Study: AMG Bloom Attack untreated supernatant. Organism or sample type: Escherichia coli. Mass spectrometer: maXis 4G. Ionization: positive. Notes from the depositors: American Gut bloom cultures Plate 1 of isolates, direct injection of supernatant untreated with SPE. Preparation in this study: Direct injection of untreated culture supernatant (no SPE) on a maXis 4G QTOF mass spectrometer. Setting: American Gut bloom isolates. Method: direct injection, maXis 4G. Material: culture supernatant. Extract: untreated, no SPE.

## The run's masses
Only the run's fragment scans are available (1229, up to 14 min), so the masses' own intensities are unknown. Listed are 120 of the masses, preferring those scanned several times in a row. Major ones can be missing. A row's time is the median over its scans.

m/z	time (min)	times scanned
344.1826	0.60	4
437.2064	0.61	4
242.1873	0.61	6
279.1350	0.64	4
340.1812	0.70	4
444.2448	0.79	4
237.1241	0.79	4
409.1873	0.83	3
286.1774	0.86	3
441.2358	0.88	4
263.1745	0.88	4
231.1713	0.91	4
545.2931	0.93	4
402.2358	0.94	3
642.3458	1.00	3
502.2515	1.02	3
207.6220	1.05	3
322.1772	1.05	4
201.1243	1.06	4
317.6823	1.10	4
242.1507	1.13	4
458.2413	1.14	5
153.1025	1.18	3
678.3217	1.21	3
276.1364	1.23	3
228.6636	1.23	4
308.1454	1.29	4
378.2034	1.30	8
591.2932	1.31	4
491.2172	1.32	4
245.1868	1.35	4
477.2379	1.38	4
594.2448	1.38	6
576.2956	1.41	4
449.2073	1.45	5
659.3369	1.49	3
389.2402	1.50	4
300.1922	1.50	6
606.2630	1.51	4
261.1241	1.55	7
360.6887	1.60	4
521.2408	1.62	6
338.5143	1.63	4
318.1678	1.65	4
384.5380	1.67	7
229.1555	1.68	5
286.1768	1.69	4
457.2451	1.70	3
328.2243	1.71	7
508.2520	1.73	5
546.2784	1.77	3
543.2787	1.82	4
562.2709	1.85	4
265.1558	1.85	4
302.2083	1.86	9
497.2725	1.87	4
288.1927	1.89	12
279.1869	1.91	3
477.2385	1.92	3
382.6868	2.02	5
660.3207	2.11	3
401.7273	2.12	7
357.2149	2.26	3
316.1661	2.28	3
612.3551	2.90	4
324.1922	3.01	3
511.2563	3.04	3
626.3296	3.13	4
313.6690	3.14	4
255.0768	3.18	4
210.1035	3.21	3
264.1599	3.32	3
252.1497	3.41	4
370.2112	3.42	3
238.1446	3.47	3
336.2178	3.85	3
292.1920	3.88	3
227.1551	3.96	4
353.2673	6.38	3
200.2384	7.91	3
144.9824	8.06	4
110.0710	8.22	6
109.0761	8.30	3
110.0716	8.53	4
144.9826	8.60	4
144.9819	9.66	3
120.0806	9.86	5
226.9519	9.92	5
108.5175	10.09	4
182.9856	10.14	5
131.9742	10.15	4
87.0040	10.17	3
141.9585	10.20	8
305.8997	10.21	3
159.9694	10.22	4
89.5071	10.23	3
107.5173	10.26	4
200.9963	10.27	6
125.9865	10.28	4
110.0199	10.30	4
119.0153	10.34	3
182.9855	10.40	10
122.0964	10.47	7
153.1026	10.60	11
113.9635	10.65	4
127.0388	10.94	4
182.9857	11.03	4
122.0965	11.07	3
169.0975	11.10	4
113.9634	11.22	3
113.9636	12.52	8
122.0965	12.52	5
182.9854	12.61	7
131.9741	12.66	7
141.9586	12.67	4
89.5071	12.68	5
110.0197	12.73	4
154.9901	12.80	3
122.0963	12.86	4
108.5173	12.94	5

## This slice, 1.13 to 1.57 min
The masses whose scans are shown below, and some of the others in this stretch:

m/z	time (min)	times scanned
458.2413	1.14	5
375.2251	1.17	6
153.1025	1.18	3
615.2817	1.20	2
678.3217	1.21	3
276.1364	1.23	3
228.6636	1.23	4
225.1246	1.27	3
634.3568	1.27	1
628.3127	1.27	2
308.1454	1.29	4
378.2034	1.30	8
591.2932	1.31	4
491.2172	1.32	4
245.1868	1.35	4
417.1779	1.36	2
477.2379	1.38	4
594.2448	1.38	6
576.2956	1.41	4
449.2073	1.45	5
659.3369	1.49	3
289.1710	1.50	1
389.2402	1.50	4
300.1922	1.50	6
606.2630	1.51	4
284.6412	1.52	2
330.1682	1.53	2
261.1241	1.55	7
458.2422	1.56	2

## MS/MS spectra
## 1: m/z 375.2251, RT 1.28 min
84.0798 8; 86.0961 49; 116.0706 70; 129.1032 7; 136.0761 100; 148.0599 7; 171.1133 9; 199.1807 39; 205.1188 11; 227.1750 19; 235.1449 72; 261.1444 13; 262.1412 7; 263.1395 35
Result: C16H31N4O6+; most likely C16H30N4O6 as [M+H]+. No structure assigned. Estimated probability 0.79.
Peaks: 263.1395 C14H19N2O3+; 261.1444 C11H21N2O5+ loss of C5H10N2O; 235.1449 C13H19N2O2+; 227.1750 C12H23N2O2+ loss of C4H8N2O4; 205.1188 C8H17N2O4+ loss of C8H14N2O2; 199.1807 C11H23N2O+ loss of C5H8N2O5; 171.1133 C8H15N2O2+; 148.0599 C5H10NO4+; 136.0761 C8H10NO+; 116.0706 C5H10NO2+; 86.0961 C5H12N+; 84.0798 C5H10N+

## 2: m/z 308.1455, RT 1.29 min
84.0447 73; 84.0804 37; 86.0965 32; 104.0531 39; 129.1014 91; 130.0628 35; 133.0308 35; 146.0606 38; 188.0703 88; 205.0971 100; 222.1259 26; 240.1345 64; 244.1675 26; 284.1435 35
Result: Fragments with one fitting formula: 86.0965 C5H12N+, 84.0804 C5H10N+, 84.0447 C4H6NO+. Possible markers: 86.0965 (leucine or isoleucine immonium), 84.0804 (lysine or pipecolate immonium), 84.0447 (glutamate or glutamine fragment). No formula scored well. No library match.

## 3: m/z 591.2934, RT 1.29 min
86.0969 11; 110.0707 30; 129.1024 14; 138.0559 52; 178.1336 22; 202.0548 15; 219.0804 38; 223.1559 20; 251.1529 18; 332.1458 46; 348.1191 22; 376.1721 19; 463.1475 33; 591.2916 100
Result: Fragments with one fitting formula: 129.1024 C6H13N2O+, 110.0707 C5H8N3+, 86.0969 C5H12N+. Possible markers: 110.0707 (histidine immonium), 86.0969 (leucine or isoleucine immonium). No formula scored well. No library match.

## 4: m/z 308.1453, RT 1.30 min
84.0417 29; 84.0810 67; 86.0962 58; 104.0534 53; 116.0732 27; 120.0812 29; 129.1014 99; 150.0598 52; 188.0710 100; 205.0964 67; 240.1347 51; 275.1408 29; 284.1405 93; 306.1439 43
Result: Fragments with one fitting formula: 120.0812 C8H10N+, 86.0962 C5H12N+, 84.0810 C5H10N+. Possible markers: 120.0812 (phenylalanine immonium), 86.0962 (leucine or isoleucine immonium), 84.0810 (lysine or pipecolate immonium). No formula scored well. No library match.

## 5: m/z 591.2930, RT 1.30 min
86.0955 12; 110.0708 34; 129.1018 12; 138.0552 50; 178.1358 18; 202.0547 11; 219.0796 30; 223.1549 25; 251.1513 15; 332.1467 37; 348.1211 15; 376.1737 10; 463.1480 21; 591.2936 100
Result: Fragments with one fitting formula: 138.0552 C7H8NO2+, 110.0708 C5H8N3+, 86.0955 C5H12N+. Possible markers: 110.0708 (histidine immonium), 86.0955 (leucine or isoleucine immonium). No formula scored well. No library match.

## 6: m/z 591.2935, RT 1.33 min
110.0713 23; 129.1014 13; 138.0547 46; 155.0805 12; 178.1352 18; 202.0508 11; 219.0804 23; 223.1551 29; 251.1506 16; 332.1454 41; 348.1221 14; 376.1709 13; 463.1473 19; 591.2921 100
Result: No formula scored well. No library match.

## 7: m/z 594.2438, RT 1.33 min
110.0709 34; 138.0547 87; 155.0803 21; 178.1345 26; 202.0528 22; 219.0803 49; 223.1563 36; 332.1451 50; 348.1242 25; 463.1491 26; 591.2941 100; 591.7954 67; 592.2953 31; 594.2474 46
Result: C23H40N5O11S+; most likely C23H39N5O11S as [M+H]+. No structure assigned. Estimated probability 0.95.
Peaks: 594.2474 precursor; 463.1491 C17H27N4O9S+ loss of C6H13NO2; 332.1451 C13H22N3O7+; 202.0528 C8H12NO3S+; 178.1345 C10H16N3+; 155.0803 C5H9N5O+•; 138.0547 C7H8NO2+; 110.0709 C5H8N3+

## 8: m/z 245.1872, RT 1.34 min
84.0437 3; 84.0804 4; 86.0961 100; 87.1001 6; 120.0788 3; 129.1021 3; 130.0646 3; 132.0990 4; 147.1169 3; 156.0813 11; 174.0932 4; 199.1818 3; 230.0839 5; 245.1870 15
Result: [M+H]+ of C12H24N2O3; probably Leucylleucine, CC(C)CC(N)C(=O)NC(CC(C)C)C(=O)O or a near isomer. Estimated probability 0.74. Class: Carboxylic acids and derivatives.
Peaks: 245.1870 precursor; 86.0961 C5H12N+ loss of C7H13NO3

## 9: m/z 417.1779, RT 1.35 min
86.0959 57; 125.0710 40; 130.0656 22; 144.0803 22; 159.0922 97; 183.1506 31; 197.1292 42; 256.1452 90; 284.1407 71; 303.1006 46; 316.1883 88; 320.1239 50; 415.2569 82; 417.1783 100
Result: [M+H]+ of C20H24N4O6; probably O=C(O)CC(NC(=O)C(Cc1c[nH]c2ccccc12)NC(=O)C1CCCN1)C(=O)O or a near isomer. Estimated probability 0.76.
Peaks: 417.1783 precursor; 320.1239 C15H18N3O5+ loss of C5H7NO; 316.1883 C17H24N4O2+•; 303.1006 C18H13N3O2+•; 256.1452 C15H18N3O+ loss of C5H7NO5; 197.1292 C10H17N2O2+; 159.0922 C10H11N2+; 144.0803 C10H10N+; 130.0656 C9H8N+; 125.0710 C6H9N2O+; 86.0959 C5H12N+

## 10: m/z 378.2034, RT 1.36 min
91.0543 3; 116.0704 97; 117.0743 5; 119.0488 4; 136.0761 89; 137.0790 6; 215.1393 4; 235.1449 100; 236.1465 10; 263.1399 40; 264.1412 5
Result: [M+H]+ of C19H27N3O5; probably Tyr-Val-Pro, CC(C)C(NC(=O)C(N)Cc1ccc(O)cc1)C(=O)N1CCCC1C(=O)O or a near isomer. Estimated probability 0.70. Class: Carboxylic acids and derivatives.
Peaks: 263.1399 C14H19N2O3+ loss of C5H9NO2; 235.1449 C13H19N2O2+ loss of C6H9NO3; 136.0761 C8H10NO+; 119.0488 C8H7O+; 116.0704 C5H10NO2+

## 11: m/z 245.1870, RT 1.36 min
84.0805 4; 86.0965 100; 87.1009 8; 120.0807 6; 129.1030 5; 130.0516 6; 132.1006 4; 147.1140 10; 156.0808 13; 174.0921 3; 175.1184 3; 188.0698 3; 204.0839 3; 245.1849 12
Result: [M+H]+ of C12H24N2O3; probably Leucylleucine, CC(C)CC(N)C(=O)NC(CC(C)C)C(=O)O or a near isomer. Estimated probability 0.73. Class: Carboxylic acids and derivatives.
Peaks: 245.1849 precursor; 129.1030 C6H13N2O+ loss of C6H12O2; 120.0807 C8H10N+; 86.0965 C5H12N+ loss of C7H13NO3

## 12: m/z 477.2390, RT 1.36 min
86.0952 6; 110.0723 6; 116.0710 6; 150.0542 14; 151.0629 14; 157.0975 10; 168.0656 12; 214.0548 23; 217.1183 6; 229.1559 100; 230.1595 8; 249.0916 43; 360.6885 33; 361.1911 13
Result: C20H37N4O7S+; most likely C20H36N4O7S as [M+H]+. No structure assigned. Estimated probability 0.88. Class: Polypeptides.
Peaks: 361.1911 C15H29N4O4S+ loss of C5H8O3; 229.1559 C11H21N2O3+; 217.1183 C9H17N2O4+; 168.0656 C8H10NO3+; 157.0975 C7H13N2O2+; 151.0629 C8H9NO2+•; 150.0542 C8H8NO2+; 116.0710 C5H10NO2+
Structure candidates for C20H36N4O7S [M+H]+, most likely first: CCC(C)C(NC(=O)C1CCCN1C(=O)C(CCS(C)=O)NC(=O)C(N)C(C)O)C(=O)O (in silico) (0.08); CC(C)CC(NC(=O)C1CCCN1C(=O)C(CCS(C)=O)NC(=O)C(N)C(C)O)C(=O)O (in silico) (0.03); not listed (0.89)

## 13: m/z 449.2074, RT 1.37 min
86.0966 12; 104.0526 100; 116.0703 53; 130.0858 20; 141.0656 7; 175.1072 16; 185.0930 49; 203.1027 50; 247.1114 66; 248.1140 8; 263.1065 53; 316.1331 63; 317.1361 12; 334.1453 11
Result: [M+H]+ of C18H32N4O7S; probably CSCCC(NC(=O)C(NC(=O)C(N)C(C)O)C(C)O)C(=O)N1CCCC1C(=O)O or a near isomer. Estimated probability 0.77.
Peaks: 316.1331 C13H22N3O4S+ loss of C5H11NO3; 263.1065 C10H19N2O4S+ loss of C8H14N2O3; 247.1114 C10H19N2O3S+; 203.1027 C8H15N2O4+; 185.0930 C8H13N2O3+; 175.1072 C7H15N2O3+; 141.0656 C6H9N2O2+; 130.0858 C6H12NO2+; 116.0703 C5H10NO2+; 104.0526 C4H10NS+; 86.0966 C5H12N+

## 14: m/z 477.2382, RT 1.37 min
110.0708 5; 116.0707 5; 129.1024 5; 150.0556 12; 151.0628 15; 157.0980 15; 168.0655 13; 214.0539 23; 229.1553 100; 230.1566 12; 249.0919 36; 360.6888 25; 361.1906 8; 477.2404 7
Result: C20H37N4O7S+; most likely C20H36N4O7S as [M+H]+. No structure assigned. Estimated probability 0.89. Class: Polypeptides.
Peaks: 477.2404 precursor; 361.1906 C15H29N4O4S+ loss of C5H8O3; 249.0919 C17H13O2+; 229.1553 C11H21N2O3+; 214.0539 C9H12NO3S+; 168.0655 C8H10NO3+; 157.0980 C7H13N2O2+; 151.0628 C8H9NO2+•; 150.0556 C8H8NO2+; 129.1024 C6H13N2O+; 116.0707 C5H10NO2+; 110.0708 C5H8N3+
Structure candidates for C20H36N4O7S [M+H]+, most likely first: CCC(C)C(NC(=O)C1CCCN1C(=O)C(CCS(C)=O)NC(=O)C(N)C(C)O)C(=O)O (in silico) (0.08); CC(C)CC(NC(=O)C1CCCN1C(=O)C(CCS(C)=O)NC(=O)C(N)C(C)O)C(=O)O (in silico) (0.03); not listed (0.89)

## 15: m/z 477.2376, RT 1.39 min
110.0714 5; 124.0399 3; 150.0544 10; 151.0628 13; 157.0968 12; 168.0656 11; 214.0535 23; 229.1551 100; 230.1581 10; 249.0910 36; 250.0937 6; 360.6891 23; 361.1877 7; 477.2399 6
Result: C20H37N4O7S+; most likely C20H36N4O7S as [M+H]+. No structure assigned. Estimated probability 0.90. Class: Polypeptides.
Peaks: 477.2399 precursor; 229.1551 C11H21N2O3+; 214.0535 C9H12NO3S+; 168.0656 C8H10NO3+; 157.0968 C7H13N2O2+; 151.0628 C8H9NO2+•; 150.0544 C8H8NO2+; 110.0714 C5H8N3+
Structure candidates for C20H36N4O7S [M+H]+, most likely first: CCC(C)C(NC(=O)C1CCCN1C(=O)C(CCS(C)=O)NC(=O)C(N)C(C)O)C(=O)O (in silico) (0.08); CC(C)CC(NC(=O)C1CCCN1C(=O)C(CCS(C)=O)NC(=O)C(N)C(C)O)C(=O)O (in silico) (0.03); not listed (0.89)

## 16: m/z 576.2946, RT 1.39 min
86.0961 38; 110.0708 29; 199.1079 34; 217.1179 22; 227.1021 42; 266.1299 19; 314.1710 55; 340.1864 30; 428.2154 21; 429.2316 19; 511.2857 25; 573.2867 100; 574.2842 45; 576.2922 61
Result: Fragments with one fitting formula: 110.0708 C5H8N3+, 86.0961 C5H12N+. Possible markers: 110.0708 (histidine immonium), 86.0961 (leucine or isoleucine immonium). No formula scored well. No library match.

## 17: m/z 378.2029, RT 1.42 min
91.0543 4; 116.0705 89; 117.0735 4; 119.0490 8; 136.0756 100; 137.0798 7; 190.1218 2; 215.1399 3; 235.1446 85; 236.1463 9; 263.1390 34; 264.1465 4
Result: [M+H]+ of C19H27N3O5; probably Tyr-Val-Pro, CC(C)C(NC(=O)C(N)Cc1ccc(O)cc1)C(=O)N1CCCC1C(=O)O or a near isomer. Estimated probability 0.78.
Peaks: 263.1390 C14H19N2O3+ loss of C5H9NO2; 235.1446 C13H19N2O2+ loss of C6H9NO3; 136.0756 C8H10NO+; 119.0490 C8H7O+; 116.0705 C5H10NO2+

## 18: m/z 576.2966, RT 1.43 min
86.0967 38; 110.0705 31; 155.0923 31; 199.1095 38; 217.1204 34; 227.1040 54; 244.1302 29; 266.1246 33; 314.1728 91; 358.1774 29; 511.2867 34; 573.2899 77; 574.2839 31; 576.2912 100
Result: Fragments with one fitting formula: 155.0923 C6H11N4O+, 110.0705 C5H8N3+, 86.0967 C5H12N+. Possible markers: 110.0705 (histidine immonium), 86.0967 (leucine or isoleucine immonium). No formula scored well. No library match.

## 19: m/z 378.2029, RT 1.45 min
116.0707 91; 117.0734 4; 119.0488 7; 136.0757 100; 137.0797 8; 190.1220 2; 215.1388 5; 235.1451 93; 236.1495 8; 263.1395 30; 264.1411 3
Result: [M+H]+ of C19H27N3O5; probably Tyr-Val-Pro, CC(C)C(NC(=O)C(N)Cc1ccc(O)cc1)C(=O)N1CCCC1C(=O)O or a near isomer. Estimated probability 0.70. Class: Carboxylic acids and derivatives.
Peaks: 263.1395 C14H19N2O3+ loss of C5H9NO2; 235.1451 C13H19N2O2+ loss of C6H9NO3; 215.1388 C10H19N2O3+ loss of C9H9NO2; 136.0757 C8H10NO+; 119.0488 C8H7O+; 116.0707 C5H10NO2+

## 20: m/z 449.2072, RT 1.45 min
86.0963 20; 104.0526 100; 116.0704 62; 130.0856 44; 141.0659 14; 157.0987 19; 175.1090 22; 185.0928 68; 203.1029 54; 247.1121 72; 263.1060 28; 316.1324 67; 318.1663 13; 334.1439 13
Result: [M+H]+ of C18H32N4O7S; probably CSCCC(NC(=O)C(NC(=O)C(N)C(C)O)C(C)O)C(=O)N1CCCC1C(=O)O or a near isomer. Estimated probability 0.77. Class: Carboxylic acids and derivatives.
Peaks: 334.1439 C13H24N3O5S+ loss of C5H9NO2; 318.1663 C13H24N3O6+ loss of C5H9NOS; 316.1324 C13H22N3O4S+ loss of C5H11NO3; 263.1060 C10H19N2O4S+ loss of C8H14N2O3; 247.1121 C10H19N2O3S+; 203.1029 C8H15N2O4+; 185.0928 C8H13N2O3+; 141.0659 C6H9N2O2+; 130.0856 C6H12NO2+; 116.0704 C5H10NO2+; 104.0526 C4H10NS+; 86.0963 C5H12N+

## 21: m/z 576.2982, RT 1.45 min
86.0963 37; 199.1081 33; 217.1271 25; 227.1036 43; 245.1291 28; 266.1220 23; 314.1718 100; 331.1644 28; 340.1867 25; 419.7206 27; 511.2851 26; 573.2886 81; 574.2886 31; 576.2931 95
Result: Fragments with one fitting formula: 86.0963 C5H12N+. Possible markers: 86.0963 (leucine or isoleucine immonium). No formula scored well. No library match.

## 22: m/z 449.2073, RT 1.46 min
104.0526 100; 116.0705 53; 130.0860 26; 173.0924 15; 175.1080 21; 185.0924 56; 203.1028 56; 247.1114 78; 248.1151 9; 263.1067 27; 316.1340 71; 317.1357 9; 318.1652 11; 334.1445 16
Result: [M+H]+ of C18H32N4O7S; probably CSCCC(NC(=O)C(NC(=O)C(N)C(C)O)C(C)O)C(=O)N1CCCC1C(=O)O or a near isomer. Estimated probability 0.77. Class: Carboxylic acids and derivatives.
Peaks: 263.1067 C10H19N2O4S+ loss of C8H14N2O3; 247.1114 C10H19N2O3S+; 203.1028 C8H15N2O4+; 185.0924 C8H13N2O3+; 175.1080 C7H15N2O3+; 173.0924 C7H13N2O3+; 130.0860 C6H12NO2+; 116.0705 C5H10NO2+; 104.0526 C4H10NS+

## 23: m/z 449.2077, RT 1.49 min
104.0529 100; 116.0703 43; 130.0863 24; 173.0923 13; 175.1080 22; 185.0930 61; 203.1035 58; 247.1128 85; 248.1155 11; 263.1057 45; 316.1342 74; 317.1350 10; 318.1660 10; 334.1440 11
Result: [M+H]+ of C18H32N4O7S; probably CSCCC(NC(=O)C(NC(=O)C(N)C(C)O)C(C)O)C(=O)N1CCCC1C(=O)O or a near isomer. Estimated probability 0.77.
Peaks: 318.1660 C13H24N3O6+ loss of C5H9NOS; 263.1057 C10H19N2O4S+ loss of C8H14N2O3; 203.1035 C8H15N2O4+; 185.0930 C8H13N2O3+; 175.1080 C7H15N2O3+; 173.0923 C7H13N2O3+; 130.0863 C6H12NO2+; 116.0703 C5H10NO2+; 104.0529 C4H10NS+

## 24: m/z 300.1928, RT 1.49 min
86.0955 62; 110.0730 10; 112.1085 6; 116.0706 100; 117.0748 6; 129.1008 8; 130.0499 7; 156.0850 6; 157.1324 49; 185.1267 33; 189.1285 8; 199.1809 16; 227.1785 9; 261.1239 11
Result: C14H26N3O4+; most likely C14H25N3O4 as [M+H]+. No structure assigned. This scan alone may not settle the call. Estimated probability 0.92.
Peaks: 199.1809 C11H23N2O+ loss of C3H3NO3; 157.1324 C8H17N2O+ loss of C6H9NO3; 130.0499 C5H8NO3+ loss of C9H18N2O; 116.0706 C5H10NO2+ loss of C9H16N2O2; 86.0955 C5H12N+
Structure candidates for C14H25N3O4 [M+H]+, most likely first: Leu-Ala-Pro, CC(C)CC(N)C(=O)NC(C)C(=O)N1CCCC1C(=O)O (0.07); Ile-Ala-Pro, CCC(C)C(N)C(=O)NC(C)C(=O)N1CCCC1C(=O)O (0.04); Ala-Ile-Pro, CCC(C)C(NC(=O)C(C)N)C(=O)N1CCCC1C(=O)O (0.03); not listed (0.86)

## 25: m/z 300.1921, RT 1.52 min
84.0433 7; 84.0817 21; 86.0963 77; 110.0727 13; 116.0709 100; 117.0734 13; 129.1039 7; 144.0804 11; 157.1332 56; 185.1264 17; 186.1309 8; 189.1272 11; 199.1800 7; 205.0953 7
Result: C14H26N3O4+; most likely C14H25N3O4 as [M+H]+. No structure assigned. This scan alone may not settle the call. Estimated probability 0.91.
Peaks: 199.1800 C11H23N2O+ loss of C3H3NO3; 189.1272 C13H17O+; 157.1332 C8H17N2O+ loss of C6H9NO3; 144.0804 C10H10N+; 116.0709 C5H10NO2+ loss of C9H16N2O2; 86.0963 C5H12N+; 84.0817 C5H10N+; 84.0433 C4H6NO+
Structure candidates for C14H25N3O4 [M+H]+, most likely first: Leu-Ala-Pro, CC(C)CC(N)C(=O)NC(C)C(=O)N1CCCC1C(=O)O (0.07); Ile-Ala-Pro, CCC(C)C(N)C(=O)NC(C)C(=O)N1CCCC1C(=O)O (0.04); Ala-Ile-Pro, CCC(C)C(NC(=O)C(C)N)C(=O)N1CCCC1C(=O)O (0.03); not listed (0.86)

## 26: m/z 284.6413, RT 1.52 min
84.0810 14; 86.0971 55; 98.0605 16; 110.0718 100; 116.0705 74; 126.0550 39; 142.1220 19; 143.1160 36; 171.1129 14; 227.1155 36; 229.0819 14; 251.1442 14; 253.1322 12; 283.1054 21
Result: Fragments with one fitting formula: 84.0810 C5H10N+. No formula scored well. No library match.

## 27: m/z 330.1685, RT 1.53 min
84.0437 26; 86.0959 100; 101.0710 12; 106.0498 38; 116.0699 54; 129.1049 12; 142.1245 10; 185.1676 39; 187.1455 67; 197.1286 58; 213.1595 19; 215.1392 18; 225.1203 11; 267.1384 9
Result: Tentative composition C14H24N3O6+. Estimated probability 0.59.
Peaks: 215.1392 C10H19N2O3+ loss of C4H5NO3; 213.1595 C11H21N2O2+ loss of C3H3NO4; 197.1286 C10H17N2O2+ loss of C4H7NO4; 116.0699 C5H10NO2+; 106.0498 C3H8NO3+; 101.0710 C4H9N2O+; 86.0959 C5H12N+; 84.0437 C4H6NO+

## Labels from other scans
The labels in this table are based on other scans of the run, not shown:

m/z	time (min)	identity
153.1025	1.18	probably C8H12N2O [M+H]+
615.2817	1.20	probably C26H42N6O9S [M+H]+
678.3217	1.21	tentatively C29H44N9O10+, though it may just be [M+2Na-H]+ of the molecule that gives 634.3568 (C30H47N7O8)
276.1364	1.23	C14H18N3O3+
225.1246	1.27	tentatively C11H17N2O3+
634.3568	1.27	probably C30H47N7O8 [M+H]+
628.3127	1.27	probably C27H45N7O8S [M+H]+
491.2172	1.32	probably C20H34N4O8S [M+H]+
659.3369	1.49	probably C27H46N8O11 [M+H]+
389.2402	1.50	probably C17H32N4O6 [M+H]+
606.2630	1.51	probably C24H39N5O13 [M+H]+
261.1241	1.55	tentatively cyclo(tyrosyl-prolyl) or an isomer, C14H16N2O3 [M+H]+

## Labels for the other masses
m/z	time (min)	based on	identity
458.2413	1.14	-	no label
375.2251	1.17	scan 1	probably C16H30N4O6 [M+H]+
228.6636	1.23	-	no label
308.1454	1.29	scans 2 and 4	no label
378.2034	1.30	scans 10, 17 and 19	likely Tyr-Val-Pro or an isomer, C19H27N3O5 [M+H]+
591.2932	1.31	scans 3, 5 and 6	no label
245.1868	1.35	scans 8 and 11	likely Leucylleucine or an isomer, C12H24N2O3 [M+H]+
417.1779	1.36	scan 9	likely O=C(O)CC(NC(=O)C(Cc1c[nH]c2ccccc12)NC(=O)C1CCCN1)C(=O)O or an isomer, C20H24N4O6 [M+H]+
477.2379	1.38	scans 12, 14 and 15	probably C20H36N4O7S [M+H]+
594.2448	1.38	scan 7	probably C23H39N5O11S [M+H]+
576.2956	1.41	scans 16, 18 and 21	no label
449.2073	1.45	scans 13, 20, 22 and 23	likely CSCCC(NC(=O)C(NC(=O)C(N)C(C)O)C(C)O)C(=O)N1CCCC1C(=O)O or an isomer, C18H32N4O7S [M+H]+
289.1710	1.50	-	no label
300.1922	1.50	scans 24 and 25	probably C14H25N3O4 [M+H]+
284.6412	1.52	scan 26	no label
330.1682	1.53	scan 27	tentatively C14H24N3O6+
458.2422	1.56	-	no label